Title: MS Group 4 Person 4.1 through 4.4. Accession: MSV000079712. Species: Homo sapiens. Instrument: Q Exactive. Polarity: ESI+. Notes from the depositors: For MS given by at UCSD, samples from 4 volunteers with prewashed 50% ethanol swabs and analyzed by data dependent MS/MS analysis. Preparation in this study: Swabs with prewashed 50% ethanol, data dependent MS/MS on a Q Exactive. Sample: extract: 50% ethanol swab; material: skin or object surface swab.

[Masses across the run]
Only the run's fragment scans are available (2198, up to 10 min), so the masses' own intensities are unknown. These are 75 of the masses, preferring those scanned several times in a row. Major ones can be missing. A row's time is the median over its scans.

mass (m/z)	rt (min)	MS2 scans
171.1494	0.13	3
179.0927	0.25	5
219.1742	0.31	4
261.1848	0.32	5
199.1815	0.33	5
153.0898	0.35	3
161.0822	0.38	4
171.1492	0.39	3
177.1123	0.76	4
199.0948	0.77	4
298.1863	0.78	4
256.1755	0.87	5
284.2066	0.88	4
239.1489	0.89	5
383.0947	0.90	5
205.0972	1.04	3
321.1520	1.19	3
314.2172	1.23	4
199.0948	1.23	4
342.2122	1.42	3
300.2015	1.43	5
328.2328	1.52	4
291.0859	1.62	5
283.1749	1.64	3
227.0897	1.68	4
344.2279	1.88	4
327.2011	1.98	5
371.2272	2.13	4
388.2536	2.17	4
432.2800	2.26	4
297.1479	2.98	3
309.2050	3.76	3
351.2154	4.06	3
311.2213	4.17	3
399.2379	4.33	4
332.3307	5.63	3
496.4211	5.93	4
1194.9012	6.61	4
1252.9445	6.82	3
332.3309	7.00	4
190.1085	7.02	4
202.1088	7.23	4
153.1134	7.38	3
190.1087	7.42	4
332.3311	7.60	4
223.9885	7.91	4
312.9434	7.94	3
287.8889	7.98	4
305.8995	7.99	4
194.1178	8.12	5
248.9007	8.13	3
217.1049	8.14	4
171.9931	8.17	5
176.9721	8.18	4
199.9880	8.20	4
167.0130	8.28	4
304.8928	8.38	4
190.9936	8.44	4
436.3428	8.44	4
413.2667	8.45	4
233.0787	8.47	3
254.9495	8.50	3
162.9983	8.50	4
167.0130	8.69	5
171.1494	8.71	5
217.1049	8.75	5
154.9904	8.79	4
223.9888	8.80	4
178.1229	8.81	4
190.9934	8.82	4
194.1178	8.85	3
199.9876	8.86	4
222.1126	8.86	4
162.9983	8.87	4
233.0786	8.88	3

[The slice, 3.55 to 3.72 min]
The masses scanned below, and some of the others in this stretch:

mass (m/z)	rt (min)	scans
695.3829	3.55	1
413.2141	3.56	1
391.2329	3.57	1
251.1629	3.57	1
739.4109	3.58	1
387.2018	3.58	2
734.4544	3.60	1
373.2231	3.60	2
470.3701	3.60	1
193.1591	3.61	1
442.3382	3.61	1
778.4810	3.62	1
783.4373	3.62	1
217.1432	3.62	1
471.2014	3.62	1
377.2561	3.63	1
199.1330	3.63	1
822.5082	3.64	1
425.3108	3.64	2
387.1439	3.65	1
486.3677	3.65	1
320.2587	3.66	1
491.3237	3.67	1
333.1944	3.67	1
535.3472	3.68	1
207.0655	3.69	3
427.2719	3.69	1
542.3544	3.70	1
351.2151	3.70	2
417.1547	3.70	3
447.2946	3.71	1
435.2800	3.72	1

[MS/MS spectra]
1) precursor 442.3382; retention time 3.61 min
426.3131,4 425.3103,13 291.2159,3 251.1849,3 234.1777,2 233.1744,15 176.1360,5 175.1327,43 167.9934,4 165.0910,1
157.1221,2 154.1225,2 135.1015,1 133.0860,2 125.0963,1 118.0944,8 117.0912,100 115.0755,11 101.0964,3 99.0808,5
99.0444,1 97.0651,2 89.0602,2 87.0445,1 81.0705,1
Likely PPG (7), CC(O)COC(C)COC(C)COC(C)COC(C)COC(C)COC(C)CO or a close isomer (C21H44O8, [M+NH4]+). Likely class: Organooxygen compounds.
Candidates for C21H44O8 [M+NH4]+, with the chance of each:
  PPG (7), CC(O)COC(C)COC(C)COC(C)COC(C)COC(C)COC(C)CO: 0.43
  OCCCOCCCOCCCOCCCOCCCOCCCOCCCO: 0.10
  CC(O)COCC(C)OCC(C)OCC(C)OCC(C)OCC(C)OCC(C)O: 0.07
  other: 0.40
Peaks:
  m/z 99.0808 C6H11O+
  m/z 115.0755 C6H11O2+
  m/z 117.0912 C6H13O2+
  m/z 175.1327 C9H19O3+
  m/z 233.1744 C12H25O4+
  m/z 425.3103 C21H45O8+ loss of NH3

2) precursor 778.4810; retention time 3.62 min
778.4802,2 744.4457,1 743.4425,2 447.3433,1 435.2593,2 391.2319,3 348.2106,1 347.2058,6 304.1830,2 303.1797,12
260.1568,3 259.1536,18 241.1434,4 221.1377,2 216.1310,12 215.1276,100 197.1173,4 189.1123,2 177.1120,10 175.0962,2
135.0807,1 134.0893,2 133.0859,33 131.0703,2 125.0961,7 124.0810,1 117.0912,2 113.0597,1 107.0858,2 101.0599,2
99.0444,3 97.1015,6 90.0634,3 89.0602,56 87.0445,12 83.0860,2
Ion C35H72NO17+, likely [M+NH4]+ of C35H68O17; structure open.
Candidates for C35H68O17 [M+NH4]+, with the chance of each:
  O=C(O)CCCCCCCC(=O)OCCOCCOCCOCCOCCOCCOCCOCCOCCOCCOCCOCCOCCO (in silico): 0.22
  other: 0.78
Peaks:
  m/z 87.0445 C4H7O2+
  m/z 89.0602 C4H9O2+
  m/z 97.1015 C7H13+
  m/z 125.0961 C8H13O+
  m/z 215.1276 C11H19O4+
  m/z 241.1434 C13H21O4+
  m/z 259.1536 C13H23O5+
  m/z 303.1797 C15H27O6+
  m/z 347.2058 C17H31O7+
  m/z 778.4802 precursor

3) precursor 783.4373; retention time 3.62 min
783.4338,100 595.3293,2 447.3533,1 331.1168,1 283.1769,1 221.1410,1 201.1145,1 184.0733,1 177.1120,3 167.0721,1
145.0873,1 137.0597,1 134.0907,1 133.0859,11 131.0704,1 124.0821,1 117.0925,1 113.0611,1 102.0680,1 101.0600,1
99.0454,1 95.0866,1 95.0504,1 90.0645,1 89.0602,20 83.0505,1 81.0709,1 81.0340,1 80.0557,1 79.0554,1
Comes out with scan 2, and the two masses fit one molecule, C35H68O17, as [M+NH4]+ there and [M+Na]+ here. So this ion is probably C35H68NaO17+.
Peaks:
  m/z 81.0340 C5H5O+
  m/z 89.0602 C4H9O2+
  m/z 101.0600 C5H9O2+
  m/z 131.0704 C6H11O3+
  m/z 137.0597 C8H9O2+
  m/z 783.4338 precursor

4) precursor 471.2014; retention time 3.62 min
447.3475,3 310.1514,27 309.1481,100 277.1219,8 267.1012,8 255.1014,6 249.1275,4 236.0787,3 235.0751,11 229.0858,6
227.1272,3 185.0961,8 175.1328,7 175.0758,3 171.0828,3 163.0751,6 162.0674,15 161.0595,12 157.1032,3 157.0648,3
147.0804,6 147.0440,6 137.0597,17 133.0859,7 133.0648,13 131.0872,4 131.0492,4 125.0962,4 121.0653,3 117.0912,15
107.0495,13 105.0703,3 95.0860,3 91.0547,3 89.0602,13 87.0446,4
Tentative composition C26H31O8+.
Peaks:
  m/z 89.0602 C4H9O2+
  m/z 107.0495 C7H7O+
  m/z 117.0912 C6H13O2+
  m/z 133.0648 C9H9O+
  m/z 137.0597 C8H9O2+
  m/z 147.0440 C9H7O2+
  m/z 147.0804 C10H11O+
  m/z 161.0595 C10H9O2+
  m/z 162.0674 C10H10O2+•
  m/z 163.0751 C10H11O2+
  m/z 175.1328 C9H19O3+
  m/z 185.0961 C13H13O+
  m/z 229.0858 C14H13O3+
  m/z 235.0751 C16H11O2+
  m/z 255.1014 C16H15O3+
  m/z 267.1012 C17H15O3+
  m/z 277.1219 C19H17O2+
  m/z 309.1481 C20H21O3+

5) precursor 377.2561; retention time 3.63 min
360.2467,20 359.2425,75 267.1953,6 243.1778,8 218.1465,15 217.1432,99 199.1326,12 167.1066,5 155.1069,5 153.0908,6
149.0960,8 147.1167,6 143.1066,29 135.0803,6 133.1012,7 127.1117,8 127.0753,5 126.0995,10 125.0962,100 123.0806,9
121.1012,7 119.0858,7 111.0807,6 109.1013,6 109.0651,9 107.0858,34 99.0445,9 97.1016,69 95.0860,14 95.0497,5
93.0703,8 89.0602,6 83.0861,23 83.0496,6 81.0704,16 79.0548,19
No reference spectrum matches. Ranked ion formulas (unconfirmed): C20H33N4O3+ 0.34. Fragments with one fitting formula: 147.1167 C11H15+, 121.1012 C9H13+, 119.0858 C9H11+, 109.1013 C8H13+, 107.0858 C8H11+, 99.0445 C5H7O2+, 97.1016 C7H13+, 95.0860 C7H11+, 95.0497 C6H7O+, 93.0703 C7H9+, 89.0602 C4H9O2+, 83.0861 C6H11+, 83.0496 C5H7O+, 81.0704 C6H9+, 79.0548 C6H7+.

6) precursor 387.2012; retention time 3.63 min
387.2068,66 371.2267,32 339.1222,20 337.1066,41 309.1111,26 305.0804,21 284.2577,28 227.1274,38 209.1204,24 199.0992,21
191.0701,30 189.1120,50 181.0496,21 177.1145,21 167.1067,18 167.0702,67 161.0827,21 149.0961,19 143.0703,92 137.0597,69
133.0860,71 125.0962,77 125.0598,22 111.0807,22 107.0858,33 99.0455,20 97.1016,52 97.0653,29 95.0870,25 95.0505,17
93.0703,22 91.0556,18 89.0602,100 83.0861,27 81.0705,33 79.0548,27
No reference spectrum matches. Ranked ion formulas (unconfirmed): C19H31O8+ 0.50. Under C19H31O8+: fragment formulas: 227.1274 C12H19O4+, 191.0701 C11H11O3+, 189.1120 C9H17O4+, 181.0496 C9H9O4+, 167.1067 C10H15O2+, 167.0702 C9H11O3+, 149.0961 C10H13O+, 143.0703 C7H11O3+, 137.0597 C8H9O2+, 125.0962 C8H13O+, 125.0598 C7H9O2+, 111.0807 C7H11O+, 107.0858 C8H11+, 97.1016 C7H13+, 97.0653 C6H9O+, 93.0703 C7H9+, 89.0602 C4H9O2+, 83.0861 C6H11+, 81.0705 C6H9+, 79.0548 C6H7+.

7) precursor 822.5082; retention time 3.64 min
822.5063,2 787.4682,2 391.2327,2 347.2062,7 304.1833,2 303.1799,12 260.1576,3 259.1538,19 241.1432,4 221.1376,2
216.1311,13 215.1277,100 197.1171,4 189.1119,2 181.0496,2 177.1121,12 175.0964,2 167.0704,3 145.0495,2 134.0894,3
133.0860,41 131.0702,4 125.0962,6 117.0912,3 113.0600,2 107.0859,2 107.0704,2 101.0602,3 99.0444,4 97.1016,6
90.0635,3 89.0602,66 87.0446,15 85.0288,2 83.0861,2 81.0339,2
Ion C37H76NO18+, likely [M+NH4]+ of C37H72O18; structure open.
Candidates for C37H72O18 [M+NH4]+, with the chance of each:
  O=C(O)CCCCCCCC(=O)OCCOCCOCCOCCOCCOCCOCCOCCOCCOCCOCCOCCOCCOCCO (in silico): 0.17
  other: 0.83
Peaks:
  m/z 87.0446 C4H7O2+
  m/z 89.0602 C4H9O2+
  m/z 97.1016 C7H13+
  m/z 125.0962 C8H13O+
  m/z 215.1277 C11H19O4+
  m/z 241.1432 C13H21O4+
  m/z 259.1538 C13H23O5+
  m/z 303.1799 C15H27O6+
  m/z 347.2062 C17H31O7+
  m/z 822.5063 precursor

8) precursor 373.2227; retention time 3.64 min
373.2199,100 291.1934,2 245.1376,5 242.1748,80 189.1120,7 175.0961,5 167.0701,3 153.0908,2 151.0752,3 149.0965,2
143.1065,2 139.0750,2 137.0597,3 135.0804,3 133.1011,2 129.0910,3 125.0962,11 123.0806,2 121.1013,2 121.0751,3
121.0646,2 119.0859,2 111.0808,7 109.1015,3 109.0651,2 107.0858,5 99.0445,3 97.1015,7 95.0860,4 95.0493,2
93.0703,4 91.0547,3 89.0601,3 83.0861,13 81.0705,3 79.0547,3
Tentative composition C19H33O7+. A better scan would help confirm this.

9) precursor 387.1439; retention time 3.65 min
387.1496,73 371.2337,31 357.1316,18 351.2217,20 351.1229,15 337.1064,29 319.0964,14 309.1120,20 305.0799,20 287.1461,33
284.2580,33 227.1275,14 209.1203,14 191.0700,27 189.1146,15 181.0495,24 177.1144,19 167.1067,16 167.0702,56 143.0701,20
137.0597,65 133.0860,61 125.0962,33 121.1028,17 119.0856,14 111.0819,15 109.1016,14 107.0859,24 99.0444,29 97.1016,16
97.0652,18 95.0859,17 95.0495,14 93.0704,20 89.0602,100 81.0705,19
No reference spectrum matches. Ranked ion formulas (unconfirmed): C21H23O7+ 0.68. The first would be C21H22O7 as [M+H]+. Under C21H23O7+: fragments: 357.1316 C20H21O6+, 351.1229 C21H19O5+, 337.1064 C20H17O5+, 319.0964 C20H15O4+, 309.1120 C19H17O4+, 305.0799 C19H13O4+, 191.0700 C11H11O3+, 181.0495 C9H9O4+, 167.1067 C10H15O2+, 167.0702 C9H11O3+, 143.0701 C7H11O3+, 137.0597 C8H9O2+, 125.0962 C8H13O+, 119.0856 C9H11+, 109.1016 C8H13+, 107.0859 C8H11+, 99.0444 C5H7O2+, 97.1016 C7H13+, 97.0652 C6H9O+, 95.0859 C7H11+, 95.0495 C6H7O+, 93.0704 C7H9+, 89.0602 C4H9O2+, 81.0705 C6H9+. Losses from the precursor: 2 H2O to 351.1229.

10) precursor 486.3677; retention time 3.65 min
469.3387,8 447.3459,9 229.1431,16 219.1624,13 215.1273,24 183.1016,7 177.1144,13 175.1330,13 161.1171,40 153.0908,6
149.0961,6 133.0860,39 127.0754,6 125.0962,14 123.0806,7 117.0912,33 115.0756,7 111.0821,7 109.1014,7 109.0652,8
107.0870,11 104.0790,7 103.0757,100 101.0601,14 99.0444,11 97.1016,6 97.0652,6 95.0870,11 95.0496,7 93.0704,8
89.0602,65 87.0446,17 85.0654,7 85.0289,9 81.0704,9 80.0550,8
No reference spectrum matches. Formula: undetermined. Fragments with one fitting formula: 109.1014 C8H13+, 109.0652 C7H9O+, 97.1016 C7H13+, 95.0496 C6H7O+, 93.0704 C7H9+, 89.0602 C4H9O2+, 87.0446 C4H7O2+, 85.0654 C5H9O+, 85.0289 C4H5O2+, 81.0704 C6H9+. Possible markers: 89.0602 (polyethylene glycol unit).

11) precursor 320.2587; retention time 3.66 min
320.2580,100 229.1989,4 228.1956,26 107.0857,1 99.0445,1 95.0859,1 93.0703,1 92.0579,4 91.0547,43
Ion C20H34NO2+, likely [M]+ of C20H34NO2; structure open.
Candidates for C20H34NO2 [M]+, with the chance of each:
  C[N+](C)(CCCCCCCCCCC(=O)O)Cc1ccccc1 (in silico): 0.21
  other: 0.79
Peaks:
  m/z 91.0547 C7H7+
  m/z 228.1956 C13H26NO2+ loss of C7H8
  m/z 320.2580 precursor

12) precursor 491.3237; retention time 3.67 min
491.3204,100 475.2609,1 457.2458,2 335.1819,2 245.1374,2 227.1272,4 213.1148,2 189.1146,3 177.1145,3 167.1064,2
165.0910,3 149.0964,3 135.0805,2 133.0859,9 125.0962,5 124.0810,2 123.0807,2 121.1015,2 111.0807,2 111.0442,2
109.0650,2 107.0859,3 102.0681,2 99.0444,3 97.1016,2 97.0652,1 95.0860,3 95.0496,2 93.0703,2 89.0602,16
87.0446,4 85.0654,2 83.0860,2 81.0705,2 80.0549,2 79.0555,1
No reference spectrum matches. Formula: undetermined. Fragments with one fitting formula: 121.1015 C9H13+, 107.0859 C8H11+, 97.1016 C7H13+, 97.0652 C6H9O+, 95.0860 C7H11+, 95.0496 C6H7O+, 93.0703 C7H9+, 89.0602 C4H9O2+, 87.0446 C4H7O2+, 85.0654 C5H9O+, 83.0860 C6H11+, 81.0705 C6H9+. Possible markers: 89.0602 (polyethylene glycol unit).

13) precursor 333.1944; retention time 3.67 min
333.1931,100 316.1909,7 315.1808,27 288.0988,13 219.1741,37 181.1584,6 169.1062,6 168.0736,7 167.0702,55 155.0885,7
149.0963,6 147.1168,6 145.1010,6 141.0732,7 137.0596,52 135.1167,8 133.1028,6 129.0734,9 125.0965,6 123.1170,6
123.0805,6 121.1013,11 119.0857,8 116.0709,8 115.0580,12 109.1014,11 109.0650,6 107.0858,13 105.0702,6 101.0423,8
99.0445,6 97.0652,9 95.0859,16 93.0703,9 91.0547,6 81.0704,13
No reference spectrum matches. Ranked ion formulas (unconfirmed): C14H29N4O3S+ 0.40. Fragments with one fitting formula: 147.1168 C11H15+, 145.1010 C11H13+, 135.1167 C10H15+, 125.0965 C8H13O+, 123.1170 C9H15+, 121.1013 C9H13+, 119.0857 C9H11+, 116.0709 C5H10NO2+, 109.1014 C8H13+, 107.0858 C8H11+, 105.0702 C8H9+, 99.0445 C5H7O2+, 95.0859 C7H11+, 93.0703 C7H9+, 91.0547 C7H7+, 81.0704 C6H9+.

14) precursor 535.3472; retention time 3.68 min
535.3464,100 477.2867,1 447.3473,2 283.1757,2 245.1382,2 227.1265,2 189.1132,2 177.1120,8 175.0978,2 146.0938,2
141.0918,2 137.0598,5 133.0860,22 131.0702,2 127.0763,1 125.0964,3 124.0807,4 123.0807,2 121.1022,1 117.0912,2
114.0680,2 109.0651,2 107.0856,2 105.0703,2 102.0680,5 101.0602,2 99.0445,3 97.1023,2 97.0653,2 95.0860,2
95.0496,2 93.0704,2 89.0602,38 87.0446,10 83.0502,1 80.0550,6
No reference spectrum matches. Ranked ion formulas (unconfirmed): C27H51O10+ 0.48. Fragments with one fitting formula: 99.0445 C5H7O2+, 95.0860 C7H11+, 93.0704 C7H9+, 89.0602 C4H9O2+, 87.0446 C4H7O2+. Possible markers: 89.0602 (polyethylene glycol unit).

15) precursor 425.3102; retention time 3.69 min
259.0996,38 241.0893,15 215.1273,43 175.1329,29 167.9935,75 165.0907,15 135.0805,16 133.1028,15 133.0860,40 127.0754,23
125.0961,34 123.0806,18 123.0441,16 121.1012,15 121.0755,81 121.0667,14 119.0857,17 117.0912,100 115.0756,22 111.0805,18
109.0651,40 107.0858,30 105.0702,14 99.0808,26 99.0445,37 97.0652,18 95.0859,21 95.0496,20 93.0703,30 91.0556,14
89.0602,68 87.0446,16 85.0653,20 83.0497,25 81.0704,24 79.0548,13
Comes out with scan 1, and the two masses fit one molecule, C21H44O8, as [M+NH4]+ there and [M+H]+ here. Likely PPG (7), CC(O)COC(C)COC(C)COC(C)COC(C)COC(C)COC(C)CO or a close isomer (C21H44O8, [M+H]+). Likely class: Organooxygen compounds.
Candidates for C21H44O8 [M+H]+, with the chance of each:
  PPG (7), CC(O)COC(C)COC(C)COC(C)COC(C)COC(C)COC(C)CO: 0.31
  OCCCOCCCOCCCOCCCOCCCOCCCOCCCO: 0.05
  CC(O)COCC(C)OCC(C)OCC(C)OCC(C)OCC(C)OCC(C)O: 0.04
  other: 0.60
Peaks:
  m/z 79.0548 C6H7+
  m/z 81.0704 C6H9+
  m/z 83.0497 C5H7O+
  m/z 85.0653 C5H9O+
  m/z 87.0446 C4H7O2+
  m/z 89.0602 C4H9O2+
  m/z 93.0703 C7H9+
  m/z 95.0496 C6H7O+
  m/z 95.0859 C7H11+
  m/z 97.0652 C6H9O+
  m/z 99.0445 C5H7O2+
  m/z 99.0808 C6H11O+
  m/z 105.0702 C8H9+
  m/z 107.0858 C8H11+
  m/z 109.0651 C7H9O+
  m/z 111.0805 C7H11O+
  m/z 115.0756 C6H11O2+
  m/z 117.0912 C6H13O2+
  m/z 119.0857 C9H11+
  m/z 121.1012 C9H13+
  m/z 123.0441 C7H7O2+
  m/z 125.0961 C8H13O+
  m/z 127.0754 C7H11O2+
  m/z 135.0805 C9H11O+
  m/z 165.0907 C10H13O2+
  m/z 175.1329 C9H19O3+
  m/z 215.1273 C11H19O4+

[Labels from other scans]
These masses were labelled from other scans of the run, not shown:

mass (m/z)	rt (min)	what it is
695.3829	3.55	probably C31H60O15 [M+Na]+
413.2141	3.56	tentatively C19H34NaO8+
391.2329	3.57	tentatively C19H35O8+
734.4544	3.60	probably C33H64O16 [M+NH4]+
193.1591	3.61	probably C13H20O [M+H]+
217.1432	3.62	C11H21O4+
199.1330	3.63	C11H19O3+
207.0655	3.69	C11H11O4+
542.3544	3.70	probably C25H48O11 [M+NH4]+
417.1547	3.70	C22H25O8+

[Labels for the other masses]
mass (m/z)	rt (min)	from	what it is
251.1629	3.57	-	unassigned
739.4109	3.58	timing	probably [M+Na]+ of the molecule that gives 734.4544 (C33H64O16)
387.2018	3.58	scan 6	unassigned
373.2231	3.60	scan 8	tentatively C19H33O7+
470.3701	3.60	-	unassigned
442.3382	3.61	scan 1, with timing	probably [M+NH4]+ of the molecule that gives 425.3108 (likely PPG (7) or an isomer), usually a lab contaminant
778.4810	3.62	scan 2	probably C35H68O17 [M+NH4]+
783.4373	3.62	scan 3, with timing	probably [M+Na]+ of the molecule that gives 778.4810 (C35H68O17)
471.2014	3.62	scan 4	tentatively C26H31O8+
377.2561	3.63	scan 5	unassigned
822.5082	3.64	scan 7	probably C37H72O18 [M+NH4]+
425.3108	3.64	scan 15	likely PPG (7) or an isomer, C21H44O8 [M+H]+, usually a lab contaminant
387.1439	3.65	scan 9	unassigned
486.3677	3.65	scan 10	unassigned
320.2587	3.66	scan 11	probably C20H34NO2 [M]+
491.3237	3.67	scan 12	unassigned
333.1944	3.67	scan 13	unassigned
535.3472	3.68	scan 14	unassigned
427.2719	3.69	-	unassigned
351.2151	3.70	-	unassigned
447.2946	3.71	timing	probably [M+Na]+ of the molecule that gives 425.3108 (likely PPG (7) or an isomer), usually a lab contaminant
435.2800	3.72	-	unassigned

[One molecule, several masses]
- At 3.60 min, 2 masses probably come from one molecule, C33H64O16: 734.4544 [M+NH4]+ and 739.4109 [M+Na]+.
- At 3.62 min, 2 masses probably come from one molecule, C35H68O17: 778.4810 [M+NH4]+ and 783.4373 [M+Na]+.
- At 3.64 min, 3 masses probably come from one molecule, likely PPG (7) or an isomer (C21H44O8), usually a lab contaminant: 425.3108 [M+H]+, 447.2946 [M+Na]+ and 442.3382 [M+NH4]+.